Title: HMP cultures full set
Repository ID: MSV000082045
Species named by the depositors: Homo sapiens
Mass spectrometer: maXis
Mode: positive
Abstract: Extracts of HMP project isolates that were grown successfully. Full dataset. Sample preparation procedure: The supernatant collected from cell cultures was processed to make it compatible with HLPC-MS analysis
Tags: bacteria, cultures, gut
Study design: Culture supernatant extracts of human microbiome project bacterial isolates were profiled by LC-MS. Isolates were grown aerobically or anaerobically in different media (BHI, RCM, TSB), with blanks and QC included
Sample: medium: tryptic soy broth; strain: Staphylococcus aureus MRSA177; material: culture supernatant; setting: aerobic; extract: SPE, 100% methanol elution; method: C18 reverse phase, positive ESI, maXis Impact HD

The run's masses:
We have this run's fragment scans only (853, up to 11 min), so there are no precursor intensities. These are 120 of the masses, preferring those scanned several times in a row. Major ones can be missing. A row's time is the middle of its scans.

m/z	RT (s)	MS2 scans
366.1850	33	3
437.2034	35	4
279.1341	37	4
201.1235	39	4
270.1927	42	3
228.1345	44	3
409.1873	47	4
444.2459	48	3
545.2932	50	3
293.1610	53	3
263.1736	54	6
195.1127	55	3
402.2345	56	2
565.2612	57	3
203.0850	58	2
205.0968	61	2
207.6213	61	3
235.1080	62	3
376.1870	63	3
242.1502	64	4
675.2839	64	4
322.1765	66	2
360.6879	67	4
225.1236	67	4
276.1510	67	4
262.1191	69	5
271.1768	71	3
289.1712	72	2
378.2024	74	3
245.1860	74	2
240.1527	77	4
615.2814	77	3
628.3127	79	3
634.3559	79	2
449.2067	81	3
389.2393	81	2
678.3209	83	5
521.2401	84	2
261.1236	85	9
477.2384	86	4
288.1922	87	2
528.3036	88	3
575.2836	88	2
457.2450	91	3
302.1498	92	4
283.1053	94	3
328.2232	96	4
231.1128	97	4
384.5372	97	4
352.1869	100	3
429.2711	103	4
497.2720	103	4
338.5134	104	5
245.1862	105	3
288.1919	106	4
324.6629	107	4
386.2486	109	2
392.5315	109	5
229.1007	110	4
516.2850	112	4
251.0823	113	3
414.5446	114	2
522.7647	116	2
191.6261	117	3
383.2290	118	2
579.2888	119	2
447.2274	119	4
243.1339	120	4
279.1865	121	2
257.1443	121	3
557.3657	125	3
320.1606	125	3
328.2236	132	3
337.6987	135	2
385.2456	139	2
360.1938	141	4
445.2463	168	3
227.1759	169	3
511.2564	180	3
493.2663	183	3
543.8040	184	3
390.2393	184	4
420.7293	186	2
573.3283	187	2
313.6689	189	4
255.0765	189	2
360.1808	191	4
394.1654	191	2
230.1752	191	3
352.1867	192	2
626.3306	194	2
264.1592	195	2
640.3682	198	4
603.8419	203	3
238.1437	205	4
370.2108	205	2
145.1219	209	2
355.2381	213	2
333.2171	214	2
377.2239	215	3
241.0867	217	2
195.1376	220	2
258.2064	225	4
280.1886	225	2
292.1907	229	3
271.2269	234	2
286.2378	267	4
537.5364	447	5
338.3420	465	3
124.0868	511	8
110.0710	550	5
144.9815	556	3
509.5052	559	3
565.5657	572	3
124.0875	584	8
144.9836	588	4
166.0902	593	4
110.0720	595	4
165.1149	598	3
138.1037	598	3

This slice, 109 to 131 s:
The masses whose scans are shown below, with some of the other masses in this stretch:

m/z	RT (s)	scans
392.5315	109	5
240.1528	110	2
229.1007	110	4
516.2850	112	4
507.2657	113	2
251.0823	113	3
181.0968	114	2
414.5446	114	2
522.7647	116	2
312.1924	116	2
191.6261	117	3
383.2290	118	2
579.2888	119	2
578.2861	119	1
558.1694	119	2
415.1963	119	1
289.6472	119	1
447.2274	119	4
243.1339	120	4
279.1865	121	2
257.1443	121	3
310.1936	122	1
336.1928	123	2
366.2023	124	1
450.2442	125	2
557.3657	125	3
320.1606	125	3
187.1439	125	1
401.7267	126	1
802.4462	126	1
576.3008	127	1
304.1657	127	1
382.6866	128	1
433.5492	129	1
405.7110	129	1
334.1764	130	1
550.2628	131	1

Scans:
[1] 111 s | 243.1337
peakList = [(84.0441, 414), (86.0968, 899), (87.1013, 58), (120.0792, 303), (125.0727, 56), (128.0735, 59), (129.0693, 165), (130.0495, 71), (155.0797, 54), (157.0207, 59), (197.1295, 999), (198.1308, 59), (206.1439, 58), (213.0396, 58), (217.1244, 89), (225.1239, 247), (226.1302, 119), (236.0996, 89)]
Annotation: C11H19N2O4+; most likely C11H18N2O4 as [M+H]+. No structure assigned. Estimated probability 0.93. Class: Carboxylic acids and derivatives.
Structure candidates for C11H18N2O4 [M+H]+, most likely first:
CC(C)CC1NC(=O)C(CCC(=O)O)NC1=O, p=0.38
Pyroglutamylleucine, CC(C)CC(NC(=O)C1CCC(=O)N1)C(=O)O, p=0.06
3-(5-butan-2-yl-3,6-dioxopiperazin-2-yl)propanoic acid, CCC(C)C1NC(=O)C(CCC(=O)O)NC1=O, p=0.06
other, p=0.50
Assigned peaks:
m/z 225.1239 C11H17N2O3+
m/z 197.1295 C10H17N2O2+
m/z 130.0495 C5H8NO3+
m/z 129.0693 C10H9+
m/z 86.0968 C5H12N+
m/z 84.0441 C4H6NO+

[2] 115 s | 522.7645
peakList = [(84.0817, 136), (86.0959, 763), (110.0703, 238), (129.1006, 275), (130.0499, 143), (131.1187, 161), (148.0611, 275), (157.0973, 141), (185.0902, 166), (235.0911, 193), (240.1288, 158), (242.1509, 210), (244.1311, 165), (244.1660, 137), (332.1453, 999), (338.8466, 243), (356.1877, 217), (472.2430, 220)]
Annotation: Low-mass fragments fit 131.1187 C6H15N2O+, 130.0499 C5H8NO3+, 86.0959 C5H12N+, 84.0817 C5H10N+. No formula scored well. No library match.

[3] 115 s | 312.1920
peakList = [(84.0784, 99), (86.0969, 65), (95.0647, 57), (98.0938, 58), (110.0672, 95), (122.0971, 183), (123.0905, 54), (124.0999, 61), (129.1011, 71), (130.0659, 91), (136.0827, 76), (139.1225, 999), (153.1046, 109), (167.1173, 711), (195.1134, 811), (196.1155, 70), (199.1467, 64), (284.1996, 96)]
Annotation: Best ion formula, uncertain: C15H26N3O4+. The call may need more than this one scan. Estimated probability 0.64.
Assigned peaks:
m/z 195.1134 C10H15N2O2+
m/z 167.1173 C9H15N2O+
m/z 139.1225 C8H15N2+
m/z 130.0659 C9H8N+
m/z 129.1011 C6H13N2O+
m/z 123.0905 C7H11N2+
m/z 122.0971 C8H12N+
m/z 86.0969 C5H12N+

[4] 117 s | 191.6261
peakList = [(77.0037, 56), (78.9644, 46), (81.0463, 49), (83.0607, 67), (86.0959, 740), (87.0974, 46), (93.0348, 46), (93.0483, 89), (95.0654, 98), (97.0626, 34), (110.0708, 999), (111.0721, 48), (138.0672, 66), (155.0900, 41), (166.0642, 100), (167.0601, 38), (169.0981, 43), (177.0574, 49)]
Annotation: No formula scored well. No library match.

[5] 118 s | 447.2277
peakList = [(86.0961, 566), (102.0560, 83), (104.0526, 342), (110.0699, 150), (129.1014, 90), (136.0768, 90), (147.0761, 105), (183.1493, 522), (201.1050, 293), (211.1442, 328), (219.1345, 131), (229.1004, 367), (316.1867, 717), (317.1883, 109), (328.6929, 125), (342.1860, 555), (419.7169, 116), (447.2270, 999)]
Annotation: C19H35N4O6S+; most likely C19H34N4O6S as [M+H]+. No structure assigned. Estimated probability 0.98.
Structure candidates for C19H34N4O6S [M+H]+, most likely first:
CSCCC(N)C(=O)N1CCCC1C(=O)NC(CC(C)C)C(=O)NC(CO)C(=O)O (in silico), p=0.08
CCC(C)C(NC(=O)C1CCCN1C(=O)C(N)CCSC)C(=O)NC(CO)C(=O)O (in silico), p=0.07
other, p=0.85
Assigned peaks:
m/z 447.2270 C19H35N4O6S+ precursor
m/z 342.1860 C16H28N3O3S+
m/z 316.1867 C14H26N3O5+
m/z 219.1345 C9H19N2O4+
m/z 211.1442 C11H19N2O2+
m/z 201.1050 C9H17N2OS+
m/z 183.1493 C10H19N2O+
m/z 147.0761 C5H11N2O3+
m/z 129.1014 C6H13N2O+
m/z 110.0699 C5H8N3+
m/z 104.0526 C4H10NS+
m/z 102.0560 C4H8NO2+
m/z 86.0961 C5H12N+

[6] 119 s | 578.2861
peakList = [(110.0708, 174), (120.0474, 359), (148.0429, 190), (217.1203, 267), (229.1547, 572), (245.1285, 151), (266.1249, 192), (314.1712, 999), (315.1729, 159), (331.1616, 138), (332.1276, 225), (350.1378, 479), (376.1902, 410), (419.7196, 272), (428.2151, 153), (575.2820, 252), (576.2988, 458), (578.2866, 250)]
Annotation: C24H44N5O9S+; most likely C24H43N5O9S as [M+H]+. No structure assigned. Estimated probability 0.84.
Structure candidates for C24H43N5O9S [M+H]+, most likely first:
CC(C)CC(NC(=O)C1CCCN1C(=O)C(CCS(C)=O)NC(=O)C(NC(=O)C(N)C(C)O)C(C)O)C(=O)O (in silico), p=0.07
CCC(C)C(NC(=O)C1CCCN1C(=O)C(CCS(C)=O)NC(=O)C(NC(=O)C(N)C(C)O)C(C)O)C(=O)O (in silico), p=0.03
other, p=0.90
Assigned peaks:
m/z 578.2866 C24H44N5O9S+ precursor
m/z 376.1902 C16H30N3O5S+
m/z 350.1378 C13H24N3O6S+
m/z 332.1276 C13H22N3O5S+
m/z 314.1712 C14H24N3O5+
m/z 245.1285 C14H17N2O2+
m/z 229.1547 C11H21N2O3+
m/z 148.0429 C5H10NO2S+
m/z 120.0474 C4H10NOS+
m/z 110.0708 C5H8N3+

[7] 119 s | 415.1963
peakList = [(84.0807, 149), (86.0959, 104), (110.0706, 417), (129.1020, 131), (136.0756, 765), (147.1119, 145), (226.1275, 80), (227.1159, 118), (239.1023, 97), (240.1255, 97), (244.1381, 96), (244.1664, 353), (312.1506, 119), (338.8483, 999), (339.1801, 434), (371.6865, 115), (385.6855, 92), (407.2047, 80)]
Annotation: Best ion formula, uncertain: C21H27N4O5+. This scan alone may not settle the call. Estimated probability 0.72.
Assigned peaks:
m/z 339.1801 C19H23N4O2+
m/z 239.1023 C11H15N2O4+
m/z 227.1159 C14H15N2O+
m/z 147.1119 C6H15N2O2+
m/z 136.0756 C8H10NO+
m/z 129.1020 C6H13N2O+
m/z 110.0706 C5H8N3+
m/z 86.0959 C5H12N+
m/z 84.0807 C5H10N+

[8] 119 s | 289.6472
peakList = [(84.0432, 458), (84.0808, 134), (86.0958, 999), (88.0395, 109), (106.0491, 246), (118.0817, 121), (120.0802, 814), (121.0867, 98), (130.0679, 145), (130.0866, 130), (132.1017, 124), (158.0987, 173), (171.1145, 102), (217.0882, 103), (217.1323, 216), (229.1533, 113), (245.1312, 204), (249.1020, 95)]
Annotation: Low-mass fragments fit 88.0395 C3H6NO2+, 86.0958 C5H12N+, 84.0808 C5H10N+. No formula scored well. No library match.

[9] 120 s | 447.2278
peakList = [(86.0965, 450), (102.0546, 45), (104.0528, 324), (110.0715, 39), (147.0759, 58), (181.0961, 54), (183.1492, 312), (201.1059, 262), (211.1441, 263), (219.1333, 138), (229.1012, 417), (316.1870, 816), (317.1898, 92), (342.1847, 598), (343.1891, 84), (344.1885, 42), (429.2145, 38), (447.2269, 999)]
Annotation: C19H35N4O6S+; most likely C19H34N4O6S as [M+H]+. No structure assigned. Estimated probability 0.99.
Structure candidates for C19H34N4O6S [M+H]+, most likely first:
CSCCC(N)C(=O)N1CCCC1C(=O)NC(CC(C)C)C(=O)NC(CO)C(=O)O (in silico), p=0.08
CCC(C)C(NC(=O)C1CCCN1C(=O)C(N)CCSC)C(=O)NC(CO)C(=O)O (in silico), p=0.07
other, p=0.85
Assigned peaks:
m/z 447.2269 C19H35N4O6S+ precursor
m/z 429.2145 C19H33N4O5S+
m/z 342.1847 C16H28N3O3S+
m/z 316.1870 C14H26N3O5+
m/z 219.1333 C9H19N2O4+
m/z 211.1441 C11H19N2O2+
m/z 201.1059 C9H17N2OS+
m/z 183.1492 C10H19N2O+
m/z 181.0961 C9H13N2O2+
m/z 147.0759 C5H11N2O3+
m/z 110.0715 C5H8N3+
m/z 104.0528 C4H10NS+
m/z 102.0546 C4H8NO2+
m/z 86.0965 C5H12N+

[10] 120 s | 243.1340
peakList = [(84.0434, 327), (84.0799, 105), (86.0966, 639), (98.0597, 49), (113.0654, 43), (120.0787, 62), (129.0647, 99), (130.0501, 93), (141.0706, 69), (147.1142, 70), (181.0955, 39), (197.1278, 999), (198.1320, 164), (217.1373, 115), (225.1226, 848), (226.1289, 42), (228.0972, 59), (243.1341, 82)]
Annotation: C11H19N2O4+; most likely C11H18N2O4 as [M+H]+. No structure assigned. Estimated probability 0.96.
Structure candidates for C11H18N2O4 [M+H]+, most likely first:
CC(C)CC1NC(=O)C(CCC(=O)O)NC1=O, p=0.38
Pyroglutamylleucine, CC(C)CC(NC(=O)C1CCC(=O)N1)C(=O)O, p=0.06
3-(5-butan-2-yl-3,6-dioxopiperazin-2-yl)propanoic acid, CCC(C)C1NC(=O)C(CCC(=O)O)NC1=O, p=0.06
other, p=0.50
Assigned peaks:
m/z 243.1341 C11H19N2O4+ precursor
m/z 225.1226 C11H17N2O3+
m/z 197.1278 C10H17N2O2+
m/z 130.0501 C5H8NO3+
m/z 129.0647 C5H9N2O2+
m/z 98.0597 C5H8NO+
m/z 86.0966 C5H12N+
m/z 84.0799 C5H10N+
m/z 84.0434 C4H6NO+

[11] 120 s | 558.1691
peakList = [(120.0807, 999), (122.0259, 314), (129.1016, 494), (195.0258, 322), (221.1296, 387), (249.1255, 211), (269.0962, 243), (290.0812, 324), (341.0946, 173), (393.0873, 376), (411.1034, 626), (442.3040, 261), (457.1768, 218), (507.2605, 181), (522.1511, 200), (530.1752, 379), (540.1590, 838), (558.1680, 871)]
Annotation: C22H32N5O8S2+; most likely C22H31N5O8S2 as [M+H]+. No structure assigned. Estimated probability 0.83.
Assigned peaks:
m/z 558.1680 C22H32N5O8S2+ precursor
m/z 540.1590 C22H30N5O7S2+
m/z 530.1752 C21H32N5O7S2+
m/z 411.1034 C18H23N2O5S2+
m/z 129.1016 C6H13N2O+
m/z 122.0259 C3H8NO2S+

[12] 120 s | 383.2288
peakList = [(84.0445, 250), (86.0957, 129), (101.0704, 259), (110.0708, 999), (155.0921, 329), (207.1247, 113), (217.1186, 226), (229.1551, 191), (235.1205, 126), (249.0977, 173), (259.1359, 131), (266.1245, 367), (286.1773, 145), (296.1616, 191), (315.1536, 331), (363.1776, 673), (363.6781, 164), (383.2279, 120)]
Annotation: C18H31N4O5+; most likely C18H30N4O5 as [M+H]+. No structure assigned. Estimated probability 0.88. Class: Polypeptides. This scan alone may not settle the call.
Structure candidates for C18H30N4O5 [M+H]+, most likely first:
CC(C)CC(NC(=O)C1CCCN1C(=O)CNC(=O)C1CCCN1)C(=O)O (in silico), p=0.07
CCC(C)C(NC(=O)C1CCCN1C(=O)CNC(=O)C1CCCN1)C(=O)O (in silico), p=0.06
other, p=0.87
Assigned peaks:
m/z 383.2279 C18H31N4O5+ precursor
m/z 266.1245 C13H18N2O4+•
m/z 249.0977 C13H15NO4+•
m/z 235.1205 C13H17NO3+•
m/z 229.1551 C11H21N2O3+
m/z 217.1186 C9H17N2O4+
m/z 155.0921 C6H11N4O+
m/z 110.0708 C5H8N3+
m/z 101.0704 C4H9N2O+
m/z 86.0957 C5H12N+
m/z 84.0445 C4H6NO+

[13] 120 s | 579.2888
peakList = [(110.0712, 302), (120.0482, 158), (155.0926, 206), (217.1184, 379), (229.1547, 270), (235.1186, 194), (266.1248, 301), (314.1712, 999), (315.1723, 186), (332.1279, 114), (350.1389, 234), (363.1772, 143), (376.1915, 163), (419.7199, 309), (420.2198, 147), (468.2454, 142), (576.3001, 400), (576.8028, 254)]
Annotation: C24H44N5O9S+; most likely C24H43N5O9S as [M+H]+. No structure assigned. The selected precursor is its M+1 isotope peak. Estimated probability 0.75.

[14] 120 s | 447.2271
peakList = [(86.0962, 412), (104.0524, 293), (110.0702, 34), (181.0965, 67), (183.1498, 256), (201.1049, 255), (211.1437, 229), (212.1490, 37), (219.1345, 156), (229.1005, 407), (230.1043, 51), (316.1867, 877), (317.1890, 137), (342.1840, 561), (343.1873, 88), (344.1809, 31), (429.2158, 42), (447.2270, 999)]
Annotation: C19H35N4O6S+; most likely C19H34N4O6S as [M+H]+. No structure assigned. Estimated probability 0.99.
Structure candidates for C19H34N4O6S [M+H]+, most likely first:
CSCCC(N)C(=O)N1CCCC1C(=O)NC(CC(C)C)C(=O)NC(CO)C(=O)O (in silico), p=0.08
CCC(C)C(NC(=O)C1CCCN1C(=O)C(N)CCSC)C(=O)NC(CO)C(=O)O (in silico), p=0.07
other, p=0.85
Assigned peaks:
m/z 447.2270 C19H35N4O6S+ precursor
m/z 429.2158 C19H33N4O5S+
m/z 342.1840 C16H28N3O3S+
m/z 316.1867 C14H26N3O5+
m/z 219.1345 C9H19N2O4+
m/z 211.1437 C11H19N2O2+
m/z 201.1049 C9H17N2OS+
m/z 183.1498 C10H19N2O+
m/z 181.0965 C9H13N2O2+
m/z 104.0524 C4H10NS+
m/z 86.0962 C5H12N+

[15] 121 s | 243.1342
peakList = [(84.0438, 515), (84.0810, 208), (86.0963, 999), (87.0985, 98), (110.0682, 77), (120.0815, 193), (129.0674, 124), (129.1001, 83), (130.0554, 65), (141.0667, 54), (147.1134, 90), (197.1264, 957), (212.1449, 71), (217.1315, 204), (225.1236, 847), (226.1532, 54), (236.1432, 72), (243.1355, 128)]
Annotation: C11H19N2O4+; most likely C11H18N2O4 as [M+H]+. No structure assigned. Estimated probability 0.96. Class: Carboxylic acids and derivatives.
Structure candidates for C11H18N2O4 [M+H]+, most likely first:
CC(C)CC1NC(=O)C(CCC(=O)O)NC1=O, p=0.38
Pyroglutamylleucine, CC(C)CC(NC(=O)C1CCC(=O)N1)C(=O)O, p=0.06
3-(5-butan-2-yl-3,6-dioxopiperazin-2-yl)propanoic acid, CCC(C)C1NC(=O)C(CCC(=O)O)NC1=O, p=0.06
other, p=0.50
Assigned peaks:
m/z 243.1355 C11H19N2O4+ precursor
m/z 225.1236 C11H17N2O3+
m/z 147.1134 C6H15N2O2+
m/z 141.0667 C6H9N2O2+
m/z 86.0963 C5H12N+
m/z 84.0810 C5H10N+
m/z 84.0438 C4H6NO+

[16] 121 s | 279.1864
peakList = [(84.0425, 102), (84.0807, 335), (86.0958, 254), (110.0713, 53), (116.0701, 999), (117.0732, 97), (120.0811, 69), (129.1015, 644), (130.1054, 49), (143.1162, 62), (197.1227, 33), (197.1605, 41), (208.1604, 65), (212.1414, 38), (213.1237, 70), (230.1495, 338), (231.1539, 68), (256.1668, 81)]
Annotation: Best ion formula, uncertain: C19H23N2+. This scan alone may not settle the call. Some main peaks are unassigned, so the spectrum may be mixed.

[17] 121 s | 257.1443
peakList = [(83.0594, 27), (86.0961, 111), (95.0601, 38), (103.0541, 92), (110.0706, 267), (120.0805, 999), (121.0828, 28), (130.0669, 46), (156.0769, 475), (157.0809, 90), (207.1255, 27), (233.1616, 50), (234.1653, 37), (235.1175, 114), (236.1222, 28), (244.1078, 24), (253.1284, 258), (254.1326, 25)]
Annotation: Low-mass fragments fit 86.0961 C5H12N+. No formula scored well. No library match.

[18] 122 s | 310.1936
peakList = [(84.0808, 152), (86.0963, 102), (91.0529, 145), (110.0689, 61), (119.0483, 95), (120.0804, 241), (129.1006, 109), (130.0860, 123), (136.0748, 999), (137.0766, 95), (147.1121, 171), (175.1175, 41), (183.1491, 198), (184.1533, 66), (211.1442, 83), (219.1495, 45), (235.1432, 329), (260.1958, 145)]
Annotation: Low-mass fragments fit 86.0963 C5H12N+, 84.0808 C5H10N+. No formula scored well. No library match.

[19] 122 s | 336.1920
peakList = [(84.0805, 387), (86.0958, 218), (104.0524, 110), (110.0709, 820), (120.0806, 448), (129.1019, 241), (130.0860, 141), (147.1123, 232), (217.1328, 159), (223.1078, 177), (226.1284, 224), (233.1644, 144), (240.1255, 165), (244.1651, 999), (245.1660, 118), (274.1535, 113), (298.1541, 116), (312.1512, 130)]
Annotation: Tentatively Leu-Phe-Gly, CC(C)CC(N)C(=O)NC(Cc1ccccc1)C(=O)NCC(=O)O or a related isomer (C17H25N3O4, [M+H]+). Estimated probability 0.51. Class: Polypeptides. This scan alone may not settle the call.
Structure candidates for C17H25N3O4 [M+H]+, most likely first:
Leu-Phe-Gly, CC(C)CC(N)C(=O)NC(Cc1ccccc1)C(=O)NCC(=O)O, p=0.31
Ile-Phe-Gly, CCC(C)C(N)C(=O)NC(Cc1ccccc1)C(=O)NCC(=O)O, p=0.05
other, p=0.64
Assigned peaks:
m/z 274.1535 C15H20N3O2+
m/z 244.1651 C11H22N3O3+
m/z 240.1255 C15H16N2O+•
m/z 233.1644 C14H21N2O+
m/z 223.1078 C11H15N2O3+
m/z 217.1328 C13H17N2O+
m/z 147.1123 C6H15N2O2+
m/z 130.0860 C6H12NO2+
m/z 129.1019 C6H13N2O+
m/z 110.0709 C5H8N3+
m/z 86.0958 C5H12N+
m/z 84.0805 C5H10N+

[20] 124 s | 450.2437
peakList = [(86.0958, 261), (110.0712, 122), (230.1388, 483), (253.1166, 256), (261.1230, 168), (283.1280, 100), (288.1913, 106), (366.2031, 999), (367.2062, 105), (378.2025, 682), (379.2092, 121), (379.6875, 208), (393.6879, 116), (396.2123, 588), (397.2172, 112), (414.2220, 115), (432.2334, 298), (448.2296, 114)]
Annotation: Best ion formula, uncertain: C19H36N3O9+. Estimated probability 0.60.
Structure candidates for C19H35N3O9 [M+H]+, most likely first:
CC(C)CC(NCC(=O)C(O)C(O)C(O)CO)C(=O)NCC(=O)NC(C(=O)O)C(C)C (in silico), p=0.06
CCC(C)C(NCC(=O)C(O)C(O)C(O)CO)C(=O)NCC(=O)NC(C(=O)O)C(C)C (in silico), p=0.04
other, p=0.90
Assigned peaks:
m/z 432.2334 C19H34N3O8+
m/z 414.2220 C19H32N3O7+
m/z 396.2123 C19H30N3O6+
m/z 378.2025 C19H28N3O5+
m/z 366.2031 C18H28N3O5+
m/z 288.1913 C13H26N3O4+
m/z 230.1388 C11H20NO4+
m/z 110.0712 C5H8N3+
m/z 86.0958 C5H12N+

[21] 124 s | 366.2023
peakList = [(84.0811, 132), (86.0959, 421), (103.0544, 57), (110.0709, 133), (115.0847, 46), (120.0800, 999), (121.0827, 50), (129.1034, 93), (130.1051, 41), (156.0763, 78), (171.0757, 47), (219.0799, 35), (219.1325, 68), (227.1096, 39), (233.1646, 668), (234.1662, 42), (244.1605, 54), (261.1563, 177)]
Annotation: Tentatively Phe-Leu-Ser, CC(C)CC(NC(=O)C(N)Cc1ccccc1)C(=O)NC(CO)C(=O)O or a related isomer (C18H27N3O5, [M+H]+). Estimated probability 0.52. Class: Polypeptides.
Structure candidates for C18H27N3O5 [M+H]+, most likely first:
Phe-Ile-Ser, CCC(C)C(NC(=O)C(N)Cc1ccccc1)C(=O)NC(CO)C(=O)O, p=0.17
Phe-Leu-Ser, CC(C)CC(NC(=O)C(N)Cc1ccccc1)C(=O)NC(CO)C(=O)O, p=0.17
Leu-Phe-Ser, CC(C)CC(N)C(=O)NC(Cc1ccccc1)C(=O)NC(CO)C(=O)O, p=0.03
other, p=0.63
Assigned peaks:
m/z 233.1646 C14H21N2O+
m/z 219.1325 C9H19N2O4+
m/z 171.0757 C7H11N2O3+
m/z 156.0763 C6H10N3O2+
m/z 110.0709 C5H8N3+
m/z 103.0544 C8H7+
m/z 86.0959 C5H12N+
m/z 84.0811 C5H10N+

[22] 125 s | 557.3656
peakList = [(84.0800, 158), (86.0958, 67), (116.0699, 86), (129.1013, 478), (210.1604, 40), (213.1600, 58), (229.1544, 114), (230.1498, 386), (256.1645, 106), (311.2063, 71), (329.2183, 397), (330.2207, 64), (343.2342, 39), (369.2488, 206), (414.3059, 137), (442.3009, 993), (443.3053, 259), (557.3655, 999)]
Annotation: Tentatively CCC(C)C(NC(=O)C(NC(=O)C(CCCCN)NC(=O)C(N)C(C)O)C(C)C)C(=O)N1CCCC1C(=O)O or a related isomer (C26H48N6O7, [M+H]+). Estimated probability 0.52.
Structure candidates for C26H48N6O7 [M+H]+, most likely first:
CCC(C)C(NC(=O)C(NC(=O)C(CCCCN)NC(=O)C(N)C(C)O)C(C)C)C(=O)N1CCCC1C(=O)O, p=0.16
other, p=0.84
Assigned peaks:
m/z 557.3655 C26H49N6O7+ precursor
m/z 442.3009 C21H40N5O5+
m/z 414.3059 C20H40N5O4+
m/z 369.2488 C18H33N4O4+
m/z 329.2183 C15H29N4O4+
m/z 256.1645 C12H22N3O3+
m/z 230.1498 C10H20N3O3+
m/z 229.1544 C11H21N2O3+
m/z 213.1600 C11H21N2O2+
m/z 129.1013 C6H13N2O+
m/z 116.0699 C5H10NO2+
m/z 86.0958 C5H12N+
m/z 84.0800 C5H10N+

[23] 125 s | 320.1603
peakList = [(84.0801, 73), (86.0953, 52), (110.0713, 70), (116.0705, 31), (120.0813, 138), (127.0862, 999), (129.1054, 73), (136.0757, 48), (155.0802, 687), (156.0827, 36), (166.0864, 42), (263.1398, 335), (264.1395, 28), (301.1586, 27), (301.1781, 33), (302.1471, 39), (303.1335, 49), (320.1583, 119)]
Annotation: [M+H]+ of C16H21N3O4; probably Gly-Pro-Phe, NCC(=O)N1CCCC1C(=O)NC(Cc1ccccc1)C(=O)O or a near isomer. Estimated probability 0.72. Class: Polypeptides.
Assigned peaks:
m/z 320.1583 C16H22N3O4+ precursor
m/z 303.1335 C16H19N2O4+
m/z 263.1398 C14H19N2O3+
m/z 166.0864 C9H12NO2+
m/z 155.0802 C7H11N2O2+
m/z 136.0757 C8H10NO+
m/z 127.0862 C6H11N2O+
m/z 110.0713 C5H8N3+
m/z 86.0953 C5H12N+
m/z 84.0801 C5H10N+

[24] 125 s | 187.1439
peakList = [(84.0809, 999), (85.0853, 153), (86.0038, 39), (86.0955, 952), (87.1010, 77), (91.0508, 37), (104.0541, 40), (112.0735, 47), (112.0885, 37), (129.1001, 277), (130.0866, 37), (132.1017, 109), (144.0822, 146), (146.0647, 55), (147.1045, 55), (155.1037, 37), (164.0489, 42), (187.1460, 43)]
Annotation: Composition C9H19N2O2+; not identified further. This scan alone may not settle the call. Estimated probability 0.94.
Assigned peaks:
m/z 132.1017 C6H14NO2+
m/z 86.0955 C5H12N+
m/z 84.0809 C5H10N+

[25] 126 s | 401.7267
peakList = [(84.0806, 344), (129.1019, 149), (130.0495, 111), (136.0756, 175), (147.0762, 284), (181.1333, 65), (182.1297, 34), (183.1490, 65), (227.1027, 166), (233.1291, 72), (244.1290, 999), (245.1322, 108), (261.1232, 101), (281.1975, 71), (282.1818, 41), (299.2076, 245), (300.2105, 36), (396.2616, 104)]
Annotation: Low-mass fragments fit 130.0495 C5H8NO3+, 84.0806 C5H10N+. No formula scored well. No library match.

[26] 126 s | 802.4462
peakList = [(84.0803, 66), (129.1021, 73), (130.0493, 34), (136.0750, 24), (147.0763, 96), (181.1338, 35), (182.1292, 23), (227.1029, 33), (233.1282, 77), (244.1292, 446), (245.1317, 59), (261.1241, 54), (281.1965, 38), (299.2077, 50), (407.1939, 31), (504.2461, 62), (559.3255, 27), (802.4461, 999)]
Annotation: Tentatively CC(NC(=O)C(N)CCCCN)C(=O)NC(C(=O)N1CCCC1C(=O)NC(Cc1ccc(O)cc1)C(=O)N1CCCC1C(=O)NC(CCC(N)=O)C(=O)O)C(C)C or a related isomer (C38H59N9O10, [M+H]+). Estimated probability 0.56. Class: Carboxylic acids and derivatives.
Assigned peaks:
m/z 802.4461 C38H60N9O10+ precursor
m/z 299.2077 C14H27N4O3+
m/z 233.1282 C13H17N2O2+
m/z 182.1292 C9H16N3O+
m/z 181.1338 C10H17N2O+
m/z 147.0763 C5H11N2O3+
m/z 136.0750 C8H10NO+
m/z 130.0493 C5H8NO3+
m/z 129.1021 C6H13N2O+
m/z 84.0803 C5H10N+

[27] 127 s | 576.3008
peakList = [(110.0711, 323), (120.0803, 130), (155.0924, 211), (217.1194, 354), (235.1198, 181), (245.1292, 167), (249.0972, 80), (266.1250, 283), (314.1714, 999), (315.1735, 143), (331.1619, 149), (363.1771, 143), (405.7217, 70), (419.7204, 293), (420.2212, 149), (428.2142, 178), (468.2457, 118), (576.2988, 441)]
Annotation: Best ion formula, uncertain: C28H42N5O8+. This scan alone may not settle the call. Estimated probability 0.73.
Assigned peaks:
m/z 576.2988 C28H42N5O8+ precursor
m/z 420.2212 C20H30N5O5+
m/z 314.1714 C14H24N3O5+
m/z 266.1250 C11H16N5O3+
m/z 245.1292 C14H17N2O2+
m/z 217.1194 C9H17N2O4+
m/z 155.0924 C6H11N4O+
m/z 110.0711 C5H8N3+

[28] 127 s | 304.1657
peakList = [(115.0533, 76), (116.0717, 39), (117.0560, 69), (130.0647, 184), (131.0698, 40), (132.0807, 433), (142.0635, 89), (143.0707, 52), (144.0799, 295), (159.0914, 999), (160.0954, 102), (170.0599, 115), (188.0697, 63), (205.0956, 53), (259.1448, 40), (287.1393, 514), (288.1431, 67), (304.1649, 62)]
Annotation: Tentatively tryptophylvaline, CC(C)C(NC(=O)C(N)Cc1c[nH]c2ccccc12)C(=O)O or a related isomer (C16H21N3O3, [M+H]+). Estimated probability 0.57. Class: Carboxylic acids and derivatives.
Assigned peaks:
m/z 304.1649 C16H22N3O3+ precursor
m/z 287.1393 C16H19N2O3+
m/z 259.1448 C15H19N2O2+
m/z 205.0956 C11H13N2O2+
m/z 188.0697 C11H10NO2+
m/z 170.0599 C11H8NO+
m/z 159.0914 C10H11N2+
m/z 144.0799 C10H10N+
m/z 143.0707 C7H11O3+
m/z 132.0807 C9H10N+
m/z 130.0647 C9H8N+
m/z 115.0533 C9H7+

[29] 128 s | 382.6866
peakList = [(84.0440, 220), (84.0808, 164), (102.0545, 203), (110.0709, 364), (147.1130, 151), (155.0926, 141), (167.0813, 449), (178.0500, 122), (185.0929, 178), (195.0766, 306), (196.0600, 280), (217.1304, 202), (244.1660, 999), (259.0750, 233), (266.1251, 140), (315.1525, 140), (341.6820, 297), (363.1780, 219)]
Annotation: Low-mass fragments fit 102.0545 C4H8NO2+, 84.0808 C5H10N+, 84.0440 C4H6NO+. No formula scored well. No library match.

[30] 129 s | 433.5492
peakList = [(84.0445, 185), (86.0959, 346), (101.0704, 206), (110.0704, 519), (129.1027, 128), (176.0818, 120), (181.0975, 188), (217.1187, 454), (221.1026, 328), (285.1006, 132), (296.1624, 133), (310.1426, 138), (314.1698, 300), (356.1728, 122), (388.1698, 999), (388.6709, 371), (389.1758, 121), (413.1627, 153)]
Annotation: Low-mass fragments fit 129.1027 C6H13N2O+, 101.0704 C4H9N2O+, 86.0959 C5H12N+, 84.0445 C4H6NO+. No formula scored well. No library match.

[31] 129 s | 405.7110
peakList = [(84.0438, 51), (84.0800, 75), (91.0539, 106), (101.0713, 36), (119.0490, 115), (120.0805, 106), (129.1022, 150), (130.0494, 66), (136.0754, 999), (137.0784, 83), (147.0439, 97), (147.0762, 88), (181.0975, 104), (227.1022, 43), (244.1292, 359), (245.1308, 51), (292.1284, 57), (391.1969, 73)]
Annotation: Low-mass fragments fit 130.0494 C5H8NO3+, 91.0539 C7H7+, 84.0800 C5H10N+, 84.0438 C4H6NO+. No formula scored well. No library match.

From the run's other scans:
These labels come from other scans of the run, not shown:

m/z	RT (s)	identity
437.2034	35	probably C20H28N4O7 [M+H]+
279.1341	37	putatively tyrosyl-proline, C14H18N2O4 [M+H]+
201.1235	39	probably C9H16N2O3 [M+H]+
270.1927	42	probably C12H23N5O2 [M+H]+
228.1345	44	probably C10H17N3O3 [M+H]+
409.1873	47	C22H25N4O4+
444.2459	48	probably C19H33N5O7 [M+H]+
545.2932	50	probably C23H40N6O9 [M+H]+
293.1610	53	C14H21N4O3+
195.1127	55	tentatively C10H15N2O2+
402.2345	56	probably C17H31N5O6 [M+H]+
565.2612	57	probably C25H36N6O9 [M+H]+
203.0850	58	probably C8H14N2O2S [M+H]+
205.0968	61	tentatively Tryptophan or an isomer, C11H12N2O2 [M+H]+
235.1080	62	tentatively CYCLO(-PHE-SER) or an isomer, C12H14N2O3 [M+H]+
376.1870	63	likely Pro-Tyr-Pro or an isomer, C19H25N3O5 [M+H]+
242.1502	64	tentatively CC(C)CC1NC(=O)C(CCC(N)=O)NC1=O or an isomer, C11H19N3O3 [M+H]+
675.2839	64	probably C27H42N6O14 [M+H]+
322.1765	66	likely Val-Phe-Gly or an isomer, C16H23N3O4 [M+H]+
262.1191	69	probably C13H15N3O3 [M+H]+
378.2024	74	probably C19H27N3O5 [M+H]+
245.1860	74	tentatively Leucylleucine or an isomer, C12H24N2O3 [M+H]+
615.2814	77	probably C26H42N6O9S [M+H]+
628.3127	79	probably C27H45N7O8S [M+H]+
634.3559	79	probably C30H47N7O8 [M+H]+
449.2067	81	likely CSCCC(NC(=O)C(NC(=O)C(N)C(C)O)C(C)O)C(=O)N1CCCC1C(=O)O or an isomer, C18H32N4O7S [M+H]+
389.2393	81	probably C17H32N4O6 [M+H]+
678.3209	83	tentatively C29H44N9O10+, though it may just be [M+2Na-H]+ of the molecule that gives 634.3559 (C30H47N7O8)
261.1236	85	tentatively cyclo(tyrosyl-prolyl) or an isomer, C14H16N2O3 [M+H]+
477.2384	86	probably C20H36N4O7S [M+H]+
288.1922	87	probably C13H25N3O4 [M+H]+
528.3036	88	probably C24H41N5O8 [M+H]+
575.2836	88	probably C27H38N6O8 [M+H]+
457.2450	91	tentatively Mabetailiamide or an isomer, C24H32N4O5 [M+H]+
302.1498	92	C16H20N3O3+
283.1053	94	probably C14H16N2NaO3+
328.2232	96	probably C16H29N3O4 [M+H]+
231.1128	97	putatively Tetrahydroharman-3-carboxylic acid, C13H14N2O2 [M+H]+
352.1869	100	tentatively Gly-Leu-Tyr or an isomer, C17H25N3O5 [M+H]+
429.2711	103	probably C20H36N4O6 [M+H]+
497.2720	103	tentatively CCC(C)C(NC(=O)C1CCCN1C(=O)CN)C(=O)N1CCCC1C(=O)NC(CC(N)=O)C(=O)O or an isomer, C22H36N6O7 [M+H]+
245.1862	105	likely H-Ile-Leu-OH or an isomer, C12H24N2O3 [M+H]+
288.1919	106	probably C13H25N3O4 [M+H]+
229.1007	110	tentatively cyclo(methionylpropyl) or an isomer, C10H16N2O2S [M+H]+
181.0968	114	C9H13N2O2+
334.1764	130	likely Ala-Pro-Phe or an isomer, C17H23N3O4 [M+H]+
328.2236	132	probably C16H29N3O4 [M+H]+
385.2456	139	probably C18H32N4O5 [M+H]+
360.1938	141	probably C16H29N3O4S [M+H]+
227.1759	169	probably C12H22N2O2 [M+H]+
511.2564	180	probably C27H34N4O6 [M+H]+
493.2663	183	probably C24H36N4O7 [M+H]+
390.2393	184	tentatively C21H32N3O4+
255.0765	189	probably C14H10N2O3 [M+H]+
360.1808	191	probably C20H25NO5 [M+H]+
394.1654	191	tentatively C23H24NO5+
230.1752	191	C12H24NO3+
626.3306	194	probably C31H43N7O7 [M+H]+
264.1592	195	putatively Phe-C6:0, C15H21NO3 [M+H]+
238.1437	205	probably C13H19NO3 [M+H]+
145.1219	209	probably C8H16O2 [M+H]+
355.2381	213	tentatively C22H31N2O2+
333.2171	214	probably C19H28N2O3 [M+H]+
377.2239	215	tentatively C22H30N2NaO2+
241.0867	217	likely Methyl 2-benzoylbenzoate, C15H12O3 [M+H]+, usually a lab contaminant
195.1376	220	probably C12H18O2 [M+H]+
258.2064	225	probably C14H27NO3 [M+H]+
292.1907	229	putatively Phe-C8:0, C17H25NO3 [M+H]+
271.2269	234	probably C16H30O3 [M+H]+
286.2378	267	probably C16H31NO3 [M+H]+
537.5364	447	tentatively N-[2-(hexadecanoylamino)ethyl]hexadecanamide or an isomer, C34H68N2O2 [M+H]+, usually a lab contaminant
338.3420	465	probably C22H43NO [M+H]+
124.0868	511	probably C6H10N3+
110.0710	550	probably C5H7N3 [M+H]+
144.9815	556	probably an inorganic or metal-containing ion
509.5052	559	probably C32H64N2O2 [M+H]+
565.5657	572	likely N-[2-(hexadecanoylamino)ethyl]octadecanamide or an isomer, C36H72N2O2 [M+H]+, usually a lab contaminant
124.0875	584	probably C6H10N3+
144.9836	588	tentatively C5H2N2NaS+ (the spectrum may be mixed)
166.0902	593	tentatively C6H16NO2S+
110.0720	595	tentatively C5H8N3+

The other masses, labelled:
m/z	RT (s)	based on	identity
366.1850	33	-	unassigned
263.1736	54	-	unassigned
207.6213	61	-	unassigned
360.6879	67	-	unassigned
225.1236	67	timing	probably [M+H-NH3]+ of the molecule that gives 242.1502 (tentatively CC(C)CC1NC(=O)C(CCC(N)=O)NC1=O or an isomer)
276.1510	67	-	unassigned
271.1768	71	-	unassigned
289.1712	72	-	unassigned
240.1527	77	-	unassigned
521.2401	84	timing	probably [2M+H]+ of the molecule that gives 261.1236 (tentatively cyclo(tyrosyl-prolyl) or an isomer)
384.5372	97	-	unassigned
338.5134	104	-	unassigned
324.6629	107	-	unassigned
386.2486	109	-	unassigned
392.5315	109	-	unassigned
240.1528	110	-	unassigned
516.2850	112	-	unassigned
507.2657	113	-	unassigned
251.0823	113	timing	probably [M+Na]+ of the molecule that gives 229.1007 (tentatively cyclo(methionylpropyl) or an isomer)
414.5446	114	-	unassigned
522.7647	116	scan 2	unassigned
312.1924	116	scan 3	tentatively C15H26N3O4+
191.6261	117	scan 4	unassigned
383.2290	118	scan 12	probably C18H30N4O5 [M+H]+
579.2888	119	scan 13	perhaps an isotope peak of C24H44N5O9S+
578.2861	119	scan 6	probably C24H43N5O9S [M+H]+
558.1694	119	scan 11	probably C22H31N5O8S2 [M+H]+
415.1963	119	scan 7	tentatively C21H27N4O5+
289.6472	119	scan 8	unassigned
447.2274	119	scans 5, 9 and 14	probably C19H34N4O6S [M+H]+
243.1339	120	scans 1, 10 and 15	probably C11H18N2O4 [M+H]+
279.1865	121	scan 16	tentatively C19H23N2+ (the spectrum may be mixed)
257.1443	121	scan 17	unassigned
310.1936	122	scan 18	unassigned
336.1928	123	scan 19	tentatively Leu-Phe-Gly or an isomer, C17H25N3O4 [M+H]+
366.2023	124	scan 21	tentatively Phe-Leu-Ser or an isomer, C18H27N3O5 [M+H]+
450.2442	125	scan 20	tentatively C19H36N3O9+
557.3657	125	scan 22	tentatively CCC(C)C(NC(=O)C(NC(=O)C(CCCCN)NC(=O)C(N)C(C)O)C(C)C)C(=O)N1CCCC1C(=O)O or an isomer, C26H48N6O7 [M+H]+
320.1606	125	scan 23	likely Gly-Pro-Phe or an isomer, C16H21N3O4 [M+H]+
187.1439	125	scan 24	probably C9H19N2O2+
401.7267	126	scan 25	unassigned
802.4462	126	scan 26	tentatively CC(NC(=O)C(N)CCCCN)C(=O)NC(C(=O)N1CCCC1C(=O)NC(Cc1ccc(O)cc1)C(=O)N1CCCC1C(=O)NC(CCC(N)=O)C(=O)O)C(C)C or an isomer, C38H59N9O10 [M+H]+
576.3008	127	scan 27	tentatively C28H42N5O8+
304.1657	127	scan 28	tentatively tryptophylvaline or an isomer, C16H21N3O3 [M+H]+
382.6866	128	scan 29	unassigned
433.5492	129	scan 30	unassigned
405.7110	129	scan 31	unassigned
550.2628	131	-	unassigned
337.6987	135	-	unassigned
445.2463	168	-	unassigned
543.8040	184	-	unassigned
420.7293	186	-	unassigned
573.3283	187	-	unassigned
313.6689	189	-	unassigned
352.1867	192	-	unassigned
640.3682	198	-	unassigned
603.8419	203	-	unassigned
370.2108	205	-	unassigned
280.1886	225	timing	probably [M+Na]+ of the molecule that gives 258.2064 (C14H27NO3)
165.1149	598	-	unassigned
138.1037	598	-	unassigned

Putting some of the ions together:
- At 64 s, 2 masses probably come from one molecule, tentatively CC(C)CC1NC(=O)C(CCC(N)=O)NC1=O or an isomer (C11H19N3O3): 242.1502 [M+H]+ and 225.1236 [M+H-NH3]+.
- At 85 s, 2 masses probably come from one molecule, tentatively cyclo(tyrosyl-prolyl) or an isomer (C14H16N2O3): 261.1236 [M+H]+ and 521.2401 [2M+H]+.
- At 110 s, 2 masses probably come from one molecule, tentatively cyclo(methionylpropyl) or an isomer (C10H16N2O2S): 229.1007 [M+H]+ and 251.0823 [M+Na]+.
- At 225 s, 2 masses probably come from one molecule, C14H27NO3: 258.2064 [M+H]+ and 280.1886 [M+Na]+.